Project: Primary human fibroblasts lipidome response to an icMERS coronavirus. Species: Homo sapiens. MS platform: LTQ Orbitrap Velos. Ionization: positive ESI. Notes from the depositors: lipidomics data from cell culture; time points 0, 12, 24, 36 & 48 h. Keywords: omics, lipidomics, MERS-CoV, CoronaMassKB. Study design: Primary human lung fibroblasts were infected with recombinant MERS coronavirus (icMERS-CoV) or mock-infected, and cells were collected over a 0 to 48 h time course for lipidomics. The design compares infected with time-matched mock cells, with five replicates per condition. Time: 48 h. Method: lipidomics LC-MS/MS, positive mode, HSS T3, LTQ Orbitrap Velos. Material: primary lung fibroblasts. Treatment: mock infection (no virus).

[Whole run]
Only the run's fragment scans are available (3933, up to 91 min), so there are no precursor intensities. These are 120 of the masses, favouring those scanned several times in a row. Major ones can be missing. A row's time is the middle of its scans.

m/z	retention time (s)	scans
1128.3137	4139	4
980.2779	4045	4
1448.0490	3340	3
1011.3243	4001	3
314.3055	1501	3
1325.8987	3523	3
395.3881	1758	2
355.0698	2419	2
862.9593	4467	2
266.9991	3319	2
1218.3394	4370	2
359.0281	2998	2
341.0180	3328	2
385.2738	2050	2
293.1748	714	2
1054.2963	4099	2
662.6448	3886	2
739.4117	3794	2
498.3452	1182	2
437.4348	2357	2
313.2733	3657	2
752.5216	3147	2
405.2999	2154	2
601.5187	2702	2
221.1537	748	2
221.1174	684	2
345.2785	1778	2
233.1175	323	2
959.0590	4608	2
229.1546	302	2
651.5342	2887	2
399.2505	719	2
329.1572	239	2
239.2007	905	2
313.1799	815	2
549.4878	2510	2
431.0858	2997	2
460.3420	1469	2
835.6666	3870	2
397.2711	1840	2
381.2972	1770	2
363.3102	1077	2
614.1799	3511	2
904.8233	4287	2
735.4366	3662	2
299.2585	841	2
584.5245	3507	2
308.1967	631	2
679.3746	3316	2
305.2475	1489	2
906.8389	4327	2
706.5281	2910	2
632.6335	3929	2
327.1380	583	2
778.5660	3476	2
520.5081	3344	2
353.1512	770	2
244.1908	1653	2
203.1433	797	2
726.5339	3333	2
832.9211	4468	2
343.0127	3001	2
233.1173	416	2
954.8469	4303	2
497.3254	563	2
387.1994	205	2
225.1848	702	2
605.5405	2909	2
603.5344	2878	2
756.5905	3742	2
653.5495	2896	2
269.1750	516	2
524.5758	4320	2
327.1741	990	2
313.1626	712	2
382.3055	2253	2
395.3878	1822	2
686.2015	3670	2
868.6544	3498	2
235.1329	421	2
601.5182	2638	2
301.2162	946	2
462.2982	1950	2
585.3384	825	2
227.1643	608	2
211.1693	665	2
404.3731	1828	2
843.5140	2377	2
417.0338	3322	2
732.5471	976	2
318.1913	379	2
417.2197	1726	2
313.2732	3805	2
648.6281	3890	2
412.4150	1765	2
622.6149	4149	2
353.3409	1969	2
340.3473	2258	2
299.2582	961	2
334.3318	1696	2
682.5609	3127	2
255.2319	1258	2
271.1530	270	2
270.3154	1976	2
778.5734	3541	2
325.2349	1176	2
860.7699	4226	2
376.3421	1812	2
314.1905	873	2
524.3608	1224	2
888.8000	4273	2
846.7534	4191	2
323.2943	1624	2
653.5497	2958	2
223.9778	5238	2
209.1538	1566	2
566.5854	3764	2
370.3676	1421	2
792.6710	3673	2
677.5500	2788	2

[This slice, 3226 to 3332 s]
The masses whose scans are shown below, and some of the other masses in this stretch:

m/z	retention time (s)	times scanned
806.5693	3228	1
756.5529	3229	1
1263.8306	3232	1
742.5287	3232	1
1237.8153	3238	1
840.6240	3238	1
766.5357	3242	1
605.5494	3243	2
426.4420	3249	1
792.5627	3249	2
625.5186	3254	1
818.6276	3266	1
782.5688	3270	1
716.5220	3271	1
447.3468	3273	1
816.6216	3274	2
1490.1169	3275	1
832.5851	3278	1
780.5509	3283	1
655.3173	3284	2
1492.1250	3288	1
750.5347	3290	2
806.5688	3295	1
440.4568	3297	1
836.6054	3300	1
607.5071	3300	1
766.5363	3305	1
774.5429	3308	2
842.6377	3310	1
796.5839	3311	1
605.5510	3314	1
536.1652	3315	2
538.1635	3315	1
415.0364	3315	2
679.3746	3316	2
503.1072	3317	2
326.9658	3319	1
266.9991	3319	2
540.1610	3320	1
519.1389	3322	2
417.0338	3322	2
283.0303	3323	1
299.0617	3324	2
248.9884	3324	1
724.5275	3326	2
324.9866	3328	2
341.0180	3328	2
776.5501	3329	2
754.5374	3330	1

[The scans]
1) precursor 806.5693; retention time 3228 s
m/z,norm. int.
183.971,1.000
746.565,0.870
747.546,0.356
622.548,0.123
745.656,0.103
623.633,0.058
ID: Best ion formula, uncertain: C46H81NO8P+. This scan alone may not settle the call. Much of the strong signal is not assigned to this ion.

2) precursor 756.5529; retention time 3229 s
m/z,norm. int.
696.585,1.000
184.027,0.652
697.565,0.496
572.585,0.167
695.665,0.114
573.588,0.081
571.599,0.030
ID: Best ion formula, uncertain: C42H79NO8P+. This scan alone may not settle the call.

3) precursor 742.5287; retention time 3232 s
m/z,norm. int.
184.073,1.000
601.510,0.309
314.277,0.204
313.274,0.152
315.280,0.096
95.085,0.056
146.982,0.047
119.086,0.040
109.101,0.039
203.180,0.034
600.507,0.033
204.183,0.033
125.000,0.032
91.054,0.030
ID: Precursor loses C2H8NO4P to 601.510. Fragments with one fitting formula: 95.085 C7H11+.

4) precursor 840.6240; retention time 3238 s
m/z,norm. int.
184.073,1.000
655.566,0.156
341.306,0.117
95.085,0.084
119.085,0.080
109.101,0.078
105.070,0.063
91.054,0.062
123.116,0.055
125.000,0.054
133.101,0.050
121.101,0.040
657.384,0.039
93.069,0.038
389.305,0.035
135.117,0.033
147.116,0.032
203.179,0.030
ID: Fragments with one fitting formula: 133.101 C10H13+, 123.116 C9H15+, 119.085 C9H11+, 109.101 C8H13+, 105.070 C8H9+, 95.085 C7H11+, 91.054 C7H7+.

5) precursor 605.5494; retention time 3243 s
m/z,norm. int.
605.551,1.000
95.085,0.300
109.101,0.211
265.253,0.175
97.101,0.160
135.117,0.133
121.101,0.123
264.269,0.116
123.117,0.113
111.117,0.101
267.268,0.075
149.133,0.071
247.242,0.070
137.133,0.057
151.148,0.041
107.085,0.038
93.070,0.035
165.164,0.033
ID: Ion formula C39H73O4+; adduct and structure open. (p = 1.00).
Annotated peaks:
- 93.070 C7H9+
- 95.085 C7H11+
- 97.101 C7H13+
- 107.085 C8H11+
- 109.101 C8H13+
- 111.117 C8H15+
- 121.101 C9H13+
- 123.117 C9H15+
- 135.117 C10H15+
- 137.133 C10H17+
- 149.133 C11H17+
- 151.148 C11H19+
- 165.164 C12H21+
- 247.242 C18H31+
- 265.253 C18H33O+
- 267.268 C18H35O+
- 605.551 precursor

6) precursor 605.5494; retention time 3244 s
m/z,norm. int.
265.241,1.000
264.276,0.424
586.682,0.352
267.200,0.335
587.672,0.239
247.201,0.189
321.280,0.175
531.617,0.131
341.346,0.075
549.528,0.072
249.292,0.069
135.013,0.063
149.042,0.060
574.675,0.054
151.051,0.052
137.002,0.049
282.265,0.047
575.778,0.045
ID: Ion formula C39H73O4+; adduct and structure open. This scan alone may not settle the call. Much of the strong signal is not assigned to this ion.

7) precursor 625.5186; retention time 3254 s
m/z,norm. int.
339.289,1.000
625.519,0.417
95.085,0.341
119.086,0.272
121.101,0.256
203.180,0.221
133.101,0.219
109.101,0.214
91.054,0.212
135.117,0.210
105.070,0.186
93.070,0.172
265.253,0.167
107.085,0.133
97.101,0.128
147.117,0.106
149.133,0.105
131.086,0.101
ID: Likely formula C41H70O5 ([M+H-H2O]+, ion C41H69O4+). (p = 0.98). Likely class: Glycerolipids.
Annotated peaks:
- 91.054 C7H7+
- 93.070 C7H9+
- 95.085 C7H11+
- 97.101 C7H13+
- 105.070 C8H9+
- 107.085 C8H11+
- 109.101 C8H13+
- 119.086 C9H11+
- 121.101 C9H13+
- 131.086 C10H11+
- 133.101 C10H13+
- 135.117 C10H15+
- 147.117 C11H15+
- 149.133 C11H17+
- 203.180 C15H23+
- 265.253 C18H33O+
- 339.289 C21H39O3+
- 625.519 precursor

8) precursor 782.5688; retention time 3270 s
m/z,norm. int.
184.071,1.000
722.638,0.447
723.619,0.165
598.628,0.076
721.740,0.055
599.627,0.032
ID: Ion formula C44H81NO8P+; adduct and structure open.

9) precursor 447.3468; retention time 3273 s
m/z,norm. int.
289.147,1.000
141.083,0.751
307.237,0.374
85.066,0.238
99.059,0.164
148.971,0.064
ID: Best ion formula, uncertain: C28H47O4+. This scan alone may not settle the call. Much of the strong signal is not assigned to this ion.

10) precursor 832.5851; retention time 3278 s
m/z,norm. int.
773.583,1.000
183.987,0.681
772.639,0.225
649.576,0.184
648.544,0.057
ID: Best ion formula, uncertain: C48H83NO8P+. This scan alone may not settle the call. (p = 0.75).
Annotated peaks:
- 649.576 C41H77O5+
- 773.583 C47H82O6P+

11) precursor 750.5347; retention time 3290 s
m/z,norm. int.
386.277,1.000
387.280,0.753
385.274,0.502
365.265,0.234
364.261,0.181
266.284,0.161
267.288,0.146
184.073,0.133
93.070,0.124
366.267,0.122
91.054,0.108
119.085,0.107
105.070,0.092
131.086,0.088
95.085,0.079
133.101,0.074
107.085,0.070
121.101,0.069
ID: Fragments with one fitting formula: 133.101 C10H13+, 131.086 C10H11+, 121.101 C9H13+, 119.085 C9H11+, 107.085 C8H11+, 105.070 C8H9+, 95.085 C7H11+, 93.070 C7H9+, 91.054 C7H7+.

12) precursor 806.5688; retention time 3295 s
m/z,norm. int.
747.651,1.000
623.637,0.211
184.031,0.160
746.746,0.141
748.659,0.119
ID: Best ion formula, uncertain: C46H81NO8P+. This scan alone may not settle the call. Much of the strong signal is not assigned to this ion.

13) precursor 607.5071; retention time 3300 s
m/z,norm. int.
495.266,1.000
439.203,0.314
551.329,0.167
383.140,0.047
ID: Best ion formula, uncertain: C41H67O3+. This ion alone may not settle the call. Much of the strong signal is not assigned to this ion.

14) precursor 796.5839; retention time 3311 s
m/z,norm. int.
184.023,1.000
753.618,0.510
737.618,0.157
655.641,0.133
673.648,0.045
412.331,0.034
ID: Best ion formula, uncertain: C45H83NO8P+.

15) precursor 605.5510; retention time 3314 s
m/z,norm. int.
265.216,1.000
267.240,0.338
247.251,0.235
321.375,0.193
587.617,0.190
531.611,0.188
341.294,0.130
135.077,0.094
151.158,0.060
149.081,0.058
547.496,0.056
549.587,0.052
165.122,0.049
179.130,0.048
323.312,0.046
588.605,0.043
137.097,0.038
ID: Ion formula C39H73O4+; adduct and structure open. This scan alone may not settle the call.

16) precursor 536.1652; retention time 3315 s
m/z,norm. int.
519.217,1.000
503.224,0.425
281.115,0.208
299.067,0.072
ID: Reads as siloxane background ion. This scan alone may not settle the call. (p = 0.93)

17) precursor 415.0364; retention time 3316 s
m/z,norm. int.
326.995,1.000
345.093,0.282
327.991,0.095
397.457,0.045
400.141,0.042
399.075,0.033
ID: Reads as inorganic or metal-containing ion. This scan alone may not settle the call. (p = 0.78)

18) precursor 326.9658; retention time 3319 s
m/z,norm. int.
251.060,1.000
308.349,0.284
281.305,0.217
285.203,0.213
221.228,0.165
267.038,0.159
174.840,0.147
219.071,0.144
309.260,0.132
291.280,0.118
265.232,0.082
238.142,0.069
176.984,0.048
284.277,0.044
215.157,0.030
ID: Reads as inorganic or metal-containing ion. This scan alone may not settle the call. (p = 0.78)

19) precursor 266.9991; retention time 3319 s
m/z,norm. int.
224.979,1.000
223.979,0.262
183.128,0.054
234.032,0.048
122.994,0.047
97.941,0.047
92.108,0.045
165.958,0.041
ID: Reads as inorganic or metal-containing ion. (p = 0.65)

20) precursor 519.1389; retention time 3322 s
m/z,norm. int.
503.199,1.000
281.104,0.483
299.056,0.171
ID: Reads as siloxane background ion. This scan alone may not settle the call. (p = 0.93)

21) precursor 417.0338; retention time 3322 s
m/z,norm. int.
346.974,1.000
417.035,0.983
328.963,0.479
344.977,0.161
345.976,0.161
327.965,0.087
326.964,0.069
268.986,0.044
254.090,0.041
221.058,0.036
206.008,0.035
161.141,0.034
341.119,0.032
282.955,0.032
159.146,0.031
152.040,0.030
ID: Reads as inorganic or metal-containing ion. (p = 0.80)

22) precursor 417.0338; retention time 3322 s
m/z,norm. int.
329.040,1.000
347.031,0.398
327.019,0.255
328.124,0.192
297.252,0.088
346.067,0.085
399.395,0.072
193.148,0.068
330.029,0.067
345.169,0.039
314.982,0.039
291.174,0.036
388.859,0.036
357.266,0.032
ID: Reads as inorganic or metal-containing ion. This scan alone may not settle the call. (p = 0.78)

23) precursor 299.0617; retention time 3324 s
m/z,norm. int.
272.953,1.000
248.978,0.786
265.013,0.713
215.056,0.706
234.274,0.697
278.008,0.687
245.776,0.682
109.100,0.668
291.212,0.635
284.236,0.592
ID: Best ion formula, uncertain: C12H16N2O3PS+. This scan alone may not settle the call.

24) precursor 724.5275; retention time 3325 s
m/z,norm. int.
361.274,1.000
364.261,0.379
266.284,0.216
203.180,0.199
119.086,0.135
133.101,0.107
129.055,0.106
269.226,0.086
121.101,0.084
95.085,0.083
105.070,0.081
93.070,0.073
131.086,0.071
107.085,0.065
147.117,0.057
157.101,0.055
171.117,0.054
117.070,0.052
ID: Ion formula C41H75NO7P+; adduct and structure open. (p = 1.00).
Annotated peaks:
- 93.070 C7H9+
- 95.085 C7H11+
- 105.070 C8H9+
- 107.085 C8H11+
- 117.070 C9H9+
- 119.086 C9H11+
- 121.101 C9H13+
- 129.055 C6H9O3+
- 131.086 C10H11+
- 133.101 C10H13+
- 147.117 C11H15+
- 157.101 C12H13+
- 171.117 C13H15+
- 203.180 C15H23+
- 266.284 C18H36N+
- 269.226 C20H29+
- 361.274 C23H37O3+
- 364.261 C18H39NO4P+

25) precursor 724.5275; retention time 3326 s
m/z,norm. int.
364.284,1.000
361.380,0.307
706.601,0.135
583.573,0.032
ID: Ion formula C41H75NO7P+; adduct and structure open. (p = 0.98). Likely class: Glycerophospholipids. This scan alone may not settle the call.
Annotated peaks:
- 364.284 C22H38NO3+

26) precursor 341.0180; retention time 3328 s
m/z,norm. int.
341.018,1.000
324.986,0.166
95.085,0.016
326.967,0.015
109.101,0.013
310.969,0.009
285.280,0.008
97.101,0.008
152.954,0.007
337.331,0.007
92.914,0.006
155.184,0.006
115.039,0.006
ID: Fragments with one fitting formula: 109.101 C8H13+, 95.085 C7H11+. Tentative formulas, best first: C10H15O9P2+ 0.31.

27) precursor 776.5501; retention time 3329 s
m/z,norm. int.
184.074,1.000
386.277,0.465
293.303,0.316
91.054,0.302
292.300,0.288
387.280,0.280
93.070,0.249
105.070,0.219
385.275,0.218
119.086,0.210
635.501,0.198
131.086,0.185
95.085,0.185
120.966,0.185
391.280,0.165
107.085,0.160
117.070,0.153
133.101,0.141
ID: Best ion formula, uncertain: C45H77NO7P+. What was isolated is the M+2 isotope of that ion. (p = 0.65)

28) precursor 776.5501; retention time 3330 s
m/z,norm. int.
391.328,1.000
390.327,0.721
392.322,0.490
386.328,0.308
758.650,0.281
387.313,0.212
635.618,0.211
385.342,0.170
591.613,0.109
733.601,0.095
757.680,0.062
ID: Best ion formula, uncertain: C45H77NO7P+. What was isolated is the M+2 isotope of that ion.

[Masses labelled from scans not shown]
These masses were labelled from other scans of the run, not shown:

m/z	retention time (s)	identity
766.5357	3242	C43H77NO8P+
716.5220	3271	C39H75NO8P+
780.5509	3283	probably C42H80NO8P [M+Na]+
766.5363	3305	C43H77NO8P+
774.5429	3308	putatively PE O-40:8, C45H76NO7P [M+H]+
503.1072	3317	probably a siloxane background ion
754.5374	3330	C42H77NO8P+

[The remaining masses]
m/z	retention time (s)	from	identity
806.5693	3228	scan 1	tentatively C46H81NO8P+ (the spectrum may be mixed)
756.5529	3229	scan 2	tentatively C42H79NO8P+
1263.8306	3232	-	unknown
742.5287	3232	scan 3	unknown
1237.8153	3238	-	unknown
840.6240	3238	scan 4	unknown
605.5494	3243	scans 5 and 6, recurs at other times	C39H73O4+ (perhaps background, or a peak's tail)
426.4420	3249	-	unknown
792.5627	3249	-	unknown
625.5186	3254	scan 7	probably C41H70O5 [M+H-H2O]+
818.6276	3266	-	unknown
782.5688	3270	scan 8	probably C44H81NO8P+
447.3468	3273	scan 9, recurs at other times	tentatively C28H47O4+ (the spectrum may be mixed) (perhaps background, or a peak's tail)
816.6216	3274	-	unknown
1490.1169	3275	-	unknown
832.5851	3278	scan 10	tentatively C48H83NO8P+
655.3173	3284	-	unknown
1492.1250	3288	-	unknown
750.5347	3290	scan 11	unknown
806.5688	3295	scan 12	tentatively C46H81NO8P+ (the spectrum may be mixed)
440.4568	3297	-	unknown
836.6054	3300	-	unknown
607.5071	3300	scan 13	tentatively C41H67O3+ (the spectrum may be mixed)
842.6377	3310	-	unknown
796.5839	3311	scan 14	tentatively C45H83NO8P+
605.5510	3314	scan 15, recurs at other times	probably C39H73O4+ (perhaps background, or a peak's tail)
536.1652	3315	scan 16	probably a siloxane background ion
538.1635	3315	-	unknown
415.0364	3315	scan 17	probably an inorganic or metal-containing ion
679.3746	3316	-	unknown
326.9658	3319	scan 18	probably an inorganic or metal-containing ion
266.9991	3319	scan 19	probably an inorganic or metal-containing ion
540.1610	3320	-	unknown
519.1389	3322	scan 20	probably a siloxane background ion
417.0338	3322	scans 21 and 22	probably an inorganic or metal-containing ion
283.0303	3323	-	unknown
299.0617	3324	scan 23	tentatively C12H16N2O3PS+
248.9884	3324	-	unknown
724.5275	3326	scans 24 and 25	C41H75NO7P+
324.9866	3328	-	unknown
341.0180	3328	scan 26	unknown
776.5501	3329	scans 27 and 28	perhaps an isotope peak of C45H77NO7P+